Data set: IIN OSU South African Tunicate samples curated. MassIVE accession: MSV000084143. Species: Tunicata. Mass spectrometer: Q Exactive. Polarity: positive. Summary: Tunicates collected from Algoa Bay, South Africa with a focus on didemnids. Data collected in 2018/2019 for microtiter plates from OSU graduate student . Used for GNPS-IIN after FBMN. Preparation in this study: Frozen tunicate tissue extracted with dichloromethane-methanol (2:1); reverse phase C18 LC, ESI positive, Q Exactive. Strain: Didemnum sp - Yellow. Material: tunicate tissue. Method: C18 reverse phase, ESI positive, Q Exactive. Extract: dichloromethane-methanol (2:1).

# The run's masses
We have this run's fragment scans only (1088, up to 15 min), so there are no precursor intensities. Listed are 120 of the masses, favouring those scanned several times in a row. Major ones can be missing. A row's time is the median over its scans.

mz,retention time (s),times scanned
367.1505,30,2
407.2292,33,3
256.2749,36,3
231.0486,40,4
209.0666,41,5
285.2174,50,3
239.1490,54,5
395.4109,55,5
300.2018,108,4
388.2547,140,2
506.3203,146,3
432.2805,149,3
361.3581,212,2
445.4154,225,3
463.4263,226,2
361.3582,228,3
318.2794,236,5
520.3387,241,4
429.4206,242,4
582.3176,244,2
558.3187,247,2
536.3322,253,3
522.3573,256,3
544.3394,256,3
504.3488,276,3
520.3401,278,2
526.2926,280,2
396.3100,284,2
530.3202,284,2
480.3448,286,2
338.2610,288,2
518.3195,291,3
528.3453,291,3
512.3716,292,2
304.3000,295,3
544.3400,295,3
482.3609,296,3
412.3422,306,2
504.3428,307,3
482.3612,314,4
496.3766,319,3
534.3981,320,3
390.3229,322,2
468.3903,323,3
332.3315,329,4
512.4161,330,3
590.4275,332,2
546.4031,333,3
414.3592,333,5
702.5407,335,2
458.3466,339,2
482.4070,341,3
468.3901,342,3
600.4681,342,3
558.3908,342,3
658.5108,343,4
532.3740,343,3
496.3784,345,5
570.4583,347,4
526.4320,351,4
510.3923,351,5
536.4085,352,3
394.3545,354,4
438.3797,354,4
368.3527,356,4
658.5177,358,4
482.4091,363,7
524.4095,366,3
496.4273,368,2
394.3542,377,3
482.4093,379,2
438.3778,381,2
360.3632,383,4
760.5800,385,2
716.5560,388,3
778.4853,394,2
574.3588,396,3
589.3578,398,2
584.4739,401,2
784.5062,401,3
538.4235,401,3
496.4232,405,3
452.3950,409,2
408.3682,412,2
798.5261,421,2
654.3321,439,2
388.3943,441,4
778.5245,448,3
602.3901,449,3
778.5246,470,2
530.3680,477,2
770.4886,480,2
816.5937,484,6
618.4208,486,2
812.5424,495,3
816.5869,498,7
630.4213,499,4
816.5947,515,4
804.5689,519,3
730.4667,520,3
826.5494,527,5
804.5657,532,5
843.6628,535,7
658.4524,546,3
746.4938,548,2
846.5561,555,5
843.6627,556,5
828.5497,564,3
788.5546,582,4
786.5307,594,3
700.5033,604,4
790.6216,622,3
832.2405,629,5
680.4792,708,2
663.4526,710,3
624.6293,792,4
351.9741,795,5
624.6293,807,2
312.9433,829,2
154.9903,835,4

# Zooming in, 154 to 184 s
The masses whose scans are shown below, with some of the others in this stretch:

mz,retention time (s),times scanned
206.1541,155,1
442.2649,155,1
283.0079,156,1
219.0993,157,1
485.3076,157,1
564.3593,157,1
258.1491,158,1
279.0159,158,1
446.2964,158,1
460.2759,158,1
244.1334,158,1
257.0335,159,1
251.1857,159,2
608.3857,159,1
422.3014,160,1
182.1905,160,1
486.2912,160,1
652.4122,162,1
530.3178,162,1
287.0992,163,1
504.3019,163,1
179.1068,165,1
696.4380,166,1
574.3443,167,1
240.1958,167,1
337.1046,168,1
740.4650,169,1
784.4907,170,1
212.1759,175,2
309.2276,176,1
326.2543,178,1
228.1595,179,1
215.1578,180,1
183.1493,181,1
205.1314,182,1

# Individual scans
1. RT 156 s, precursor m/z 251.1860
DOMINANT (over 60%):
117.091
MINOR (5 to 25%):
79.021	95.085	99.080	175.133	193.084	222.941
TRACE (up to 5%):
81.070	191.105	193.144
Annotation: Ion C12H27O5+, likely [M+H]+ of C12H26O5; structure open. Likely class: Organooxygen compounds.
Peaks:
m/z 81.070 C6H9+
m/z 95.085 C7H11+
m/z 99.080 C6H11O+
m/z 117.091 C6H13O2+ loss of C6H14O3
m/z 175.133 C9H19O3+ loss of C3H8O2
m/z 193.144 C9H21O4+ loss of C3H6O
Candidates for C12H26O5 [M+H]+, with the chance of each:
CC(O)COCC(C)OC(C)COCC(C)O: 0.29
Tetrapropylene glycol, CC(O)COC(C)COC(C)COC(C)CO: 0.18
CC(O)COC(C)COCC(C)OCC(C)O: 0.17
1-[2-[2-(2-hydroxypropoxy)propoxy]propoxy]propan-2-ol, CC(O)COCC(C)OCC(C)OCC(C)O: 0.09
3-[3-[3-(3-hydroxypropoxy)propoxy]propoxy]propan-1-ol, OCCCOCCCOCCCOCCCO: 0.09
something else: 0.18

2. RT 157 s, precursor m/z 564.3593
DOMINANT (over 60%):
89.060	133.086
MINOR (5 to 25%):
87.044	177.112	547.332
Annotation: C24H50O13, seen as [M+NH4]+. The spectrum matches dodecaethylene glycol, OCCOCCOCCOCCOCCOCCOCCOCCOCCOCCOCCOCCO (MSI level 2). Belongs to Organooxygen compounds.
Peaks:
m/z 87.044 C4H7O2+
m/z 89.060 C4H9O2+ (*CCOCCO)
m/z 133.086 C6H13O3+ (*CCOCCOCCO)
m/z 177.112 C8H17O4+ (*CCOCCOCCOCCO)
m/z 547.332 C24H51O13+ loss of NH3

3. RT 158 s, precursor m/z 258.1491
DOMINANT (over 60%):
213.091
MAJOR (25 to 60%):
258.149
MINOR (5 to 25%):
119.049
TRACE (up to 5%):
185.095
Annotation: The ion is C16H20NO2+. Likely class: Benzene and substituted derivatives.
Peaks:
m/z 119.049 C8H7O+ loss of C8H13NO
m/z 185.095 C13H13O+ loss of C3H7NO
m/z 213.091 C14H13O2+ loss of C2H7N
m/z 258.149 precursor

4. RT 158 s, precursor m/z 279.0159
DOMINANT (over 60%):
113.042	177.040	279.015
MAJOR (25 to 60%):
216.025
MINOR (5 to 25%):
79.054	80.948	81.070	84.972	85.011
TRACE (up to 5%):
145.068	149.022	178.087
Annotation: By mass alone: 81.070 C6H9+, 79.054 C6H7+.

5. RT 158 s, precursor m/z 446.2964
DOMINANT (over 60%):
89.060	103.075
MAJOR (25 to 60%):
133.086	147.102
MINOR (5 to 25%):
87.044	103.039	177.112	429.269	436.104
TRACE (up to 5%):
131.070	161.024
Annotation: Ion C19H44NO10+, likely [M+NH4]+ of C19H40O10; structure open. Likely class: Organooxygen compounds.
Peaks:
m/z 87.044 C4H7O2+
m/z 89.060 C4H9O2+
m/z 103.039 C4H7O3+
m/z 103.075 C5H11O2+
m/z 131.070 C6H11O3+
m/z 133.086 C6H13O3+
m/z 147.102 C7H15O3+
m/z 161.024 C9H5O3+
m/z 177.112 C8H17O4+
m/z 429.269 C19H41O10+ loss of NH3
Candidates for C19H40O10 [M+NH4]+, with the chance of each:
nonaethylene glycol monomethyl ether, COCCOCCOCCOCCOCCOCCOCCOCCOCCO: 0.50
something else: 0.50

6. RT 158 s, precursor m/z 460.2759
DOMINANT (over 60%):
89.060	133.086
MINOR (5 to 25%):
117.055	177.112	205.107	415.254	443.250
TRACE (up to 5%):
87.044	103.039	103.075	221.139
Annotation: Ion C19H42NO11+, likely [M+NH4]+ of C19H38O11; structure open. Likely class: Carboxylic acids and derivatives.
Peaks:
m/z 87.044 C4H7O2+
m/z 89.060 C4H9O2+
m/z 103.039 C4H7O3+
m/z 103.075 C5H11O2+
m/z 117.055 C5H9O3+
m/z 133.086 C6H13O3+
m/z 177.112 C8H17O4+
m/z 205.107 C9H17O5+
m/z 221.139 C10H21O5+
m/z 415.254 C18H39O10+ loss of CH3NO
m/z 443.250 C19H39O11+ loss of NH3
Candidates for C19H38O11 [M+NH4]+, with the chance of each:
O=COCCOCCOCCOCCOCCOCCOCCOCCOCCO (in silico): 0.18
O=C(O)CCOCCOCCOCCOCCOCCOCCOCCOCCO: 0.12
something else: 0.70

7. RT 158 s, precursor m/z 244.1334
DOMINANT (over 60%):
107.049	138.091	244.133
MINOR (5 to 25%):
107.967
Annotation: Ion C15H18NO2+, likely [M+H]+ of C15H17NO2; structure open.
Peaks:
m/z 107.049 C7H7O+ loss of C8H11NO
m/z 138.091 C8H12NO+ loss of C7H6O
m/z 244.133 precursor
Candidates for C15H17NO2 [M+H]+, with the chance of each:
2-[[(2-hydroxyphenyl)methyl-methylamino]methyl]phenol, CN(Cc1ccccc1O)Cc1ccccc1O: 0.45
something else: 0.55

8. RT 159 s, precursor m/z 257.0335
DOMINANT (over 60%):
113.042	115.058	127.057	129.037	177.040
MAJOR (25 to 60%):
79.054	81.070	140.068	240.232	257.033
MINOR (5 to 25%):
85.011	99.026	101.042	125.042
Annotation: By mass alone: 81.070 C6H9+, 79.054 C6H7+. Formula candidates: C7H13O8S+, score 0.19.

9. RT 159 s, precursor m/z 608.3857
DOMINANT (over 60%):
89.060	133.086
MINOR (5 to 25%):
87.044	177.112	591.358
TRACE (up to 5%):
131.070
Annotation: C26H54O14, [M+NH4]+: HO-PEG13-OH or an isomer (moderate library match). O(CCOCCOCCOCCO)CCOCCOCCOCCOCCOCCOCCOCCOCCO.
Peaks:
m/z 87.044 C4H7O2+
m/z 89.060 C4H9O2+
m/z 133.086 C6H13O3+
m/z 177.112 C8H17O4+

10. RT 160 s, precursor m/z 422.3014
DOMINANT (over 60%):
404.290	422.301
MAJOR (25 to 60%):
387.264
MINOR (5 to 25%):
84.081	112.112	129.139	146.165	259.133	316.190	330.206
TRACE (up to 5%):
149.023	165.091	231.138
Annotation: Tentative composition C23H40N3O4+.
Peaks:
m/z 84.081 C5H10N+
m/z 112.112 C7H14N+
m/z 129.139 C7H17N2+
m/z 146.165 C7H20N3+
m/z 149.023 C8H5O3+
m/z 165.091 C10H13O2+
m/z 231.138 C15H19O2+ loss of C8H21N3O2
m/z 330.206 C20H28NO3+
m/z 387.264 C23H35N2O3+ loss of H2O + NH3
m/z 404.290 C23H38N3O3+ loss of H2O
m/z 422.301 precursor

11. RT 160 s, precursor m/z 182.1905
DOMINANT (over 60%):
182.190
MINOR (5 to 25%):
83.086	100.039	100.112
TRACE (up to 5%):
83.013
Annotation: The ion is C12H24N+.
Peaks:
m/z 83.086 C6H11+ loss of C6H13N
m/z 100.112 C6H14N+ loss of C6H10
m/z 182.190 precursor

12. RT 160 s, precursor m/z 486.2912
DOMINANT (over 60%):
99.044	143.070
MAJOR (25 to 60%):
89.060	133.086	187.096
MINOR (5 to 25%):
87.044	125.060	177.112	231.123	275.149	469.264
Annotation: Ion C21H44NO11+, likely [M+NH4]+ of C21H40O11; structure open.
Peaks:
m/z 87.044 C4H7O2+
m/z 89.060 C4H9O2+
m/z 99.044 C5H7O2+
m/z 125.060 C7H9O2+
m/z 133.086 C6H13O3+
m/z 143.070 C7H11O3+
m/z 177.112 C8H17O4+
m/z 187.096 C9H15O4+
m/z 231.123 C11H19O5+
m/z 469.264 C21H41O11+ loss of NH3
Candidates for C21H40O11 [M+NH4]+, with the chance of each:
CC(=O)CCC(=O)OCCOCCOCCOCCOCCOCCOCCOCCO (in silico): 0.15
C=CC(=O)OCCOCCOCCOCCOCCOCCOCCOCCOCCO: 0.03
something else: 0.82

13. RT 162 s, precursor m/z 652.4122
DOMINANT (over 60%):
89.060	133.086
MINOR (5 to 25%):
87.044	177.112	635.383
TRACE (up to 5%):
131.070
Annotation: [M+NH4]+ of C28H58O15. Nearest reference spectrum HO-PEG14-OH, OCCOCCOCCOCCOCCOCCOCCOCCOCCOCCOCCOCCOCCOCCO; the fit is partial, so an isomer is as likely.
Peaks:
m/z 87.044 C4H7O2+
m/z 89.060 C4H9O2+
m/z 131.070 C6H11O3+
m/z 133.086 C6H13O3+
m/z 177.112 C8H17O4+

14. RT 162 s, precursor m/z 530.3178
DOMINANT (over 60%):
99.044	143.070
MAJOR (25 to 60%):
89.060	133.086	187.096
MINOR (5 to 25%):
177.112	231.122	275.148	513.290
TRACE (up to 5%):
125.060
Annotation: Ion C23H48NO12+, likely [M+NH4]+ of C23H44O12; structure open.
Peaks:
m/z 89.060 C4H9O2+
m/z 99.044 C5H7O2+
m/z 125.060 C7H9O2+
m/z 133.086 C6H13O3+
m/z 143.070 C7H11O3+
m/z 177.112 C8H17O4+
m/z 187.096 C9H15O4+
m/z 231.122 C11H19O5+
m/z 275.148 C13H23O6+
m/z 513.290 C23H45O12+ loss of NH3
Candidates for C23H44O12 [M+NH4]+, with the chance of each:
C=CC(=O)OCCOCCOCCOCCOCCOCCOCCOCCOCCOCCO: 0.24
COC(=O)C(C)=COCCOCCOCCOCCOCCOCCOCCOCCOCCO: 0.05
CC(=O)CCC(=O)OCCOCCOCCOCCOCCOCCOCCOCCOCCO (in silico): 0.05
something else: 0.66

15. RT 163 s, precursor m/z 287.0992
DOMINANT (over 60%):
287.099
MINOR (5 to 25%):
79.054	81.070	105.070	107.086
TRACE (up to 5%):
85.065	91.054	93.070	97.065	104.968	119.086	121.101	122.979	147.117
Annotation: By mass alone: 121.101 C9H13+, 119.086 C9H11+, 107.086 C8H11+, 105.070 C8H9+, 97.065 C6H9O+, 93.070 C7H9+, 91.054 C7H7+, 85.065 C5H9O+, 81.070 C6H9+, 79.054 C6H7+. Possible markers: 91.054 (benzyl or tropylium). Formula candidates: C10H15N4O6+, score 0.20.

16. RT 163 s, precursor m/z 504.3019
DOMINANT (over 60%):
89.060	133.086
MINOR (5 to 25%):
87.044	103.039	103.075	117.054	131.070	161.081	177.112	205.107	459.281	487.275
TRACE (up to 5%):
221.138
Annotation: Level 3: related to the [M+NH4]+ ion of undecaethylene glycol, OCCOCCOCCOCCOCCOCCOCCOCCOCCOCCOCCO, with -CH4 (-16.0313 Da). So [M+NH4]+ of C21H42O12. Treat the relationship as a lead only.
Peaks:
m/z 87.044 C4H7O2+
m/z 89.060 C4H9O2+
m/z 117.054 C5H9O3+
m/z 131.070 C6H11O3+
m/z 133.086 C6H13O3+
m/z 161.081 C7H13O4+
m/z 177.112 C8H17O4+
m/z 205.107 C9H17O5+
m/z 221.138 C10H21O5+
m/z 487.275 C21H43O12+ loss of NH3

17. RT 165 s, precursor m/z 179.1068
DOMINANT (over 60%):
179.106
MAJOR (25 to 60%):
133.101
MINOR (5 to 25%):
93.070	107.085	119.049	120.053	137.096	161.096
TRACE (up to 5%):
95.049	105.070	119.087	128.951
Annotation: The ion is C11H15O2+.
Peaks:
m/z 93.070 C7H9+ loss of C4H6O2
m/z 95.049 C6H7O+ loss of C5H8O
m/z 105.070 C8H9+ loss of C3H6O2
m/z 107.085 C8H11+ loss of C3H4O2
m/z 119.049 C8H7O+ loss of C3H8O
m/z 133.101 C10H13+ loss of CH2O2
m/z 137.096 C9H13O+ loss of C2H2O
m/z 161.096 C11H13O+ loss of H2O
m/z 179.106 precursor

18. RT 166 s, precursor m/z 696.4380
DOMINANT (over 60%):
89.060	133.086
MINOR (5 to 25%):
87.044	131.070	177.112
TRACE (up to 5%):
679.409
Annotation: Likely HO-PEG15-OH, OCCOCCOCCOCCOCCOCCOCCOCCOCCOCCOCCOCCOCCOCCOCCO (C30H62O16, [M+NH4]+). Likely class: Organooxygen compounds.
Peaks:
m/z 87.044 C4H7O2+
m/z 89.060 C4H9O2+ (*CCOCCO)
m/z 131.070 C6H11O3+
m/z 133.086 C6H13O3+ (*CCOCCOCCO)
m/z 177.112 C8H17O4+ (*CCOCCOCCOCCO)
m/z 679.409 C30H63O16+ loss of NH3
Candidates for C30H62O16 [M+NH4]+, with the chance of each:
HO-PEG15-OH, OCCOCCOCCOCCOCCOCCOCCOCCOCCOCCOCCOCCOCCOCCOCCO: 0.89
something else: 0.11

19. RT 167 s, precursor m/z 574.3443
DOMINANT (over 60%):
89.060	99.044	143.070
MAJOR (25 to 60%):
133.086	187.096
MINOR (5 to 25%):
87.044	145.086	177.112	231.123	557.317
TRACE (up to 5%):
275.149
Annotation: Ion C25H52NO13+, likely [M+NH4]+ of C25H48O13; structure open.
Peaks:
m/z 87.044 C4H7O2+
m/z 89.060 C4H9O2+
m/z 99.044 C5H7O2+
m/z 133.086 C6H13O3+
m/z 143.070 C7H11O3+
m/z 145.086 C7H13O3+
m/z 177.112 C8H17O4+
m/z 187.096 C9H15O4+
m/z 231.123 C11H19O5+
m/z 275.149 C13H23O6+
m/z 557.317 C25H49O13+ loss of NH3
Candidates for C25H48O13 [M+NH4]+, with the chance of each:
C=CC(=O)OCCOCCOCCOCCOCCOCCOCCOCCOCCOCCOCCO: 0.20
CC(=O)CCC(=O)OCCOCCOCCOCCOCCOCCOCCOCCOCCOCCO (in silico): 0.13
something else: 0.67

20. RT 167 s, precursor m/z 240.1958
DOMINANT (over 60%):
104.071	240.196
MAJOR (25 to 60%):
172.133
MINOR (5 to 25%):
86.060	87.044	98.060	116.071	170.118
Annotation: Ion C14H26NO2+, likely [M+H]+ of C14H25NO2; structure open.
Peaks:
m/z 86.060 C4H8NO+ loss of C10H18O
m/z 87.044 C4H7O2+ loss of C10H19N
m/z 98.060 C5H8NO+ loss of C9H18O
m/z 104.071 C4H10NO2+ loss of C10H16
m/z 116.071 C5H10NO2+ loss of C9H16
m/z 170.118 C9H16NO2+ loss of C5H10
m/z 172.133 C9H18NO2+ loss of C5H8
m/z 240.196 precursor
Candidates for C14H25NO2 [M+H]+, with the chance of each:
CC(C)=CCN(CC=C(C)C)CCCC(=O)O (in silico): 0.11
something else: 0.89

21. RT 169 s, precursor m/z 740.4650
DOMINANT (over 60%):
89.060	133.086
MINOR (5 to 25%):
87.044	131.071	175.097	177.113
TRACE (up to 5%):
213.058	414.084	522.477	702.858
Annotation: Likely HO-PEG16-OH, OCCOCCOCCOCCOCCOCCOCCOCCOCCOCCOCCOCCOCCOCCOCCOCCO (C32H66O17, [M+NH4]+). Likely class: Organooxygen compounds.
Peaks:
m/z 87.044 C4H7O2+
m/z 89.060 C4H9O2+ (*CCOCCO)
m/z 131.071 C6H11O3+
m/z 133.086 C6H13O3+ (*CCOCCOCCO)
m/z 175.097 C8H15O4+
m/z 177.113 C8H17O4+ (*CCOCCOCCOCCO)
Candidates for C32H66O17 [M+NH4]+, with the chance of each:
HO-PEG16-OH, OCCOCCOCCOCCOCCOCCOCCOCCOCCOCCOCCOCCOCCOCCOCCOCCO: 0.83
something else: 0.17

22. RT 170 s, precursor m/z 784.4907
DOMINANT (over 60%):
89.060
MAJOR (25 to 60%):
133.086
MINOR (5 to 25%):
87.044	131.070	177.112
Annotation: Likely HO-PEG17-OH, OCCOCCOCCOCCOCCOCCOCCOCCOCCOCCOCCOCCOCCOCCOCCOCCOCCO (C34H70O18, [M+NH4]+). Likely class: Organooxygen compounds.
Peaks:
m/z 87.044 C4H7O2+
m/z 89.060 C4H9O2+ (*CCOCCO)
m/z 131.070 C6H11O3+
m/z 133.086 C6H13O3+ (*CCOCCOCCO)
m/z 177.112 C8H17O4+ (*CCOCCOCCOCCO)
Candidates for C34H70O18 [M+NH4]+, with the chance of each:
HO-PEG17-OH, OCCOCCOCCOCCOCCOCCOCCOCCOCCOCCOCCOCCOCCOCCOCCOCCOCCO: 0.87
something else: 0.13

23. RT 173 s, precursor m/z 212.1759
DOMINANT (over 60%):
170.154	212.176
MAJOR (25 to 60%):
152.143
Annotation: Ion C11H22N3O+, likely [M+H]+ of C11H21N3O; structure open.
Peaks:
m/z 152.143 C10H18N+ loss of CH4N2O
m/z 170.154 C10H20NO+ loss of CH2N2
m/z 212.176 precursor

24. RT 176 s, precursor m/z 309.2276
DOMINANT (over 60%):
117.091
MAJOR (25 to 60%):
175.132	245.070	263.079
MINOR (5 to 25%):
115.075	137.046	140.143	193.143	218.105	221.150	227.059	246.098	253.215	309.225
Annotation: Ion C15H33O6+, likely [M+H]+ of C15H32O6; structure open. Likely class: Organooxygen compounds. A better scan would help confirm this.
Peaks:
m/z 115.075 C6H11O2+
m/z 117.091 C6H13O2+ loss of C9H20O4
m/z 175.132 C9H19O3+ loss of C6H14O3
m/z 193.143 C9H21O4+ loss of C6H12O2
m/z 309.225 precursor
Candidates for C15H32O6 [M+H]+, with the chance of each:
PPG (5), CC(O)COC(C)COC(C)COC(C)COC(C)CO: 0.15
OCCCOCCCOCCCOCCCOCCCO: 0.13
CC(O)COCC(C)OC(C)COCC(C)OC(C)CO: 0.05
something else: 0.67

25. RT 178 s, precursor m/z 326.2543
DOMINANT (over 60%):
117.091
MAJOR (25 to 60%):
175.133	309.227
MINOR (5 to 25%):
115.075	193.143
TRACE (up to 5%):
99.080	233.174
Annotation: Elutes with scan 24, and together they fit one molecule, C15H32O6, as [M+H]+ there and [M+NH4]+ here. Tentatively PPG (5), CC(O)COC(C)COC(C)COC(C)COC(C)CO or a related isomer (C15H32O6, [M+NH4]+). Likely class: Organooxygen compounds.
Peaks:
m/z 99.080 C6H11O+
m/z 115.075 C6H11O2+
m/z 117.091 C6H13O2+
m/z 175.133 C9H19O3+
m/z 193.143 C9H21O4+ loss of C6H15NO2
m/z 233.174 C12H25O4+
m/z 309.227 C15H33O6+ loss of NH3
Candidates for C15H32O6 [M+NH4]+, with the chance of each:
PPG (5), CC(O)COC(C)COC(C)COC(C)COC(C)CO: 0.33
OCCCOCCCOCCCOCCCOCCCO: 0.22
CC(O)COCC(C)OCC(C)OCC(C)OCC(C)O (in silico): 0.06
CC(O)COC(C)COCC(C)OCC(C)OCC(C)O: 0.04
CC(O)COCC(C)OC(C)COCC(C)OC(C)CO: 0.03
something else: 0.32

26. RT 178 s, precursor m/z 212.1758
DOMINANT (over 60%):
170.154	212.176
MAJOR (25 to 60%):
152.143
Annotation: Ion C11H22N3O+, likely [M+H]+ of C11H21N3O; structure open.
Peaks:
m/z 152.143 C10H18N+ loss of CH4N2O
m/z 170.154 C10H20NO+ loss of CH2N2
m/z 212.176 precursor

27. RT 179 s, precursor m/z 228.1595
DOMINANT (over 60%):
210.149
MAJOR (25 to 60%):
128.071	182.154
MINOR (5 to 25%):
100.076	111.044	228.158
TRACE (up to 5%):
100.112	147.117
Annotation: Ion C12H22NO3+, likely [M+H]+ of C12H21NO3; structure open. Likely class: Fatty Acyls.
Peaks:
m/z 100.076 C5H10NO+ loss of C7H12O2
m/z 100.112 C6H14N+ loss of C6H8O3
m/z 111.044 C6H7O2+ loss of C6H15NO
m/z 128.071 C6H10NO2+ loss of C6H12O
m/z 147.117 C11H15+
m/z 182.154 C11H20NO+ loss of CH2O2
m/z 210.149 C12H20NO2+ loss of H2O
m/z 228.158 precursor
Candidates for C12H21NO3 [M+H]+, with the chance of each:
6-(cyclohexylamino)-6-oxohexanoic acid, O=C(O)CCCCC(=O)NC1CCCCC1: 0.24
something else: 0.76

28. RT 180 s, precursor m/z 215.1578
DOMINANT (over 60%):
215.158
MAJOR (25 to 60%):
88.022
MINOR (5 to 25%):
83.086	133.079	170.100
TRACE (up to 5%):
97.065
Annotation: Ion C11H23N2S+, likely [M+H]+ of C11H22N2S; structure open. Likely class: Thioureas.
Peaks:
m/z 83.086 C6H11+ loss of C5H12N2S
m/z 88.022 C3H6NS+ loss of C8H17N
m/z 133.079 C5H13N2S+ loss of C6H10
m/z 170.100 C9H16NS+ loss of C2H7N
m/z 215.158 precursor
Candidates for C11H22N2S [M+H]+, with the chance of each:
CCN(C(=S)N(C)C)C1CCCCC1 (in silico): 0.15
something else: 0.85

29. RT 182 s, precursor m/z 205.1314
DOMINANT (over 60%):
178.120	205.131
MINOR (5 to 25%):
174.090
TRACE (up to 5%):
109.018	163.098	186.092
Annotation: Tentative composition C10H18N2NaO+.
Peaks:
m/z 178.120 C9H17NNaO+ loss of HCN
m/z 205.131 precursor

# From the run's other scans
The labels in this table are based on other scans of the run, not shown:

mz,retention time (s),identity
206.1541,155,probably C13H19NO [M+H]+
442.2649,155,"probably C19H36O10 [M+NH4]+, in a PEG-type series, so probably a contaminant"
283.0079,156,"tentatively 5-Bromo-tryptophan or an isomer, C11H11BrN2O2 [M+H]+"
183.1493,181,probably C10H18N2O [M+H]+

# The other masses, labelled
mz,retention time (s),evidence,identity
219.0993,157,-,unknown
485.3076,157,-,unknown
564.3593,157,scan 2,"putatively dodecaethylene glycol, C24H50O13 [M+NH4]+, usually a lab contaminant"
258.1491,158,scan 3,C16H20NO2+
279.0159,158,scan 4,unknown
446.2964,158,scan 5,probably C19H40O10 [M+NH4]+
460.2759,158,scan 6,probably C19H38O11 [M+NH4]+
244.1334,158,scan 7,probably C15H17NO2 [M+H]+
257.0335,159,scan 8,unknown
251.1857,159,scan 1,probably C12H26O5 [M+H]+
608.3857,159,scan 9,"tentatively HO-PEG13-OH or an isomer, C26H54O14 [M+NH4]+, usually a lab contaminant"
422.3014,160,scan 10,tentatively C23H40N3O4+
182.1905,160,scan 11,C12H24N+
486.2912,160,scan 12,"probably C21H40O11 [M+NH4]+, in a PEG-type series, so probably a contaminant"
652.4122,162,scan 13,"tentatively HO-PEG14-OH or an isomer, C28H58O15 [M+NH4]+, usually a lab contaminant"
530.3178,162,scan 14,"probably C23H44O12 [M+NH4]+, in a PEG-type series, so probably a contaminant"
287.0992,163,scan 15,unknown
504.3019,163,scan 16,probably C21H42O12 [M+NH4]+
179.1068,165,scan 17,C11H15O2+
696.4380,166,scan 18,"likely HO-PEG15-OH, C30H62O16 [M+NH4]+, usually a lab contaminant"
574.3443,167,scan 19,"probably C25H48O13 [M+NH4]+, in a PEG-type series, so probably a contaminant"
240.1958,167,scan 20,probably C14H25NO2 [M+H]+
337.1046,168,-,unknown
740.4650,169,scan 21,"likely HO-PEG16-OH, C32H66O17 [M+NH4]+, usually a lab contaminant"
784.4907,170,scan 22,"likely HO-PEG17-OH, C34H70O18 [M+NH4]+, usually a lab contaminant"
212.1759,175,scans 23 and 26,probably C11H21N3O [M+H]+
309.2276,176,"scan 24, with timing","probably [M+H]+ of the molecule that gives 326.2543 (tentatively PPG (5) or an isomer), usually a lab contaminant"
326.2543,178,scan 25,"tentatively PPG (5) or an isomer, C15H32O6 [M+NH4]+, usually a lab contaminant"
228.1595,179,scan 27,probably C12H21NO3 [M+H]+
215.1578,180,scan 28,probably C11H22N2S [M+H]+
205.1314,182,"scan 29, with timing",probably [M+Na]+ of the molecule that gives 183.1493 (C10H18N2O)

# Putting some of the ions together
- At 178 s, 2 masses probably come from one molecule, tentatively PPG (5) or an isomer (C15H32O6), usually a lab contaminant: 326.2543 [M+NH4]+ and 309.2276 [M+H]+.
- At 181 s, 2 masses probably come from one molecule, C10H18N2O: 183.1493 [M+H]+ and 205.1314 [M+Na]+.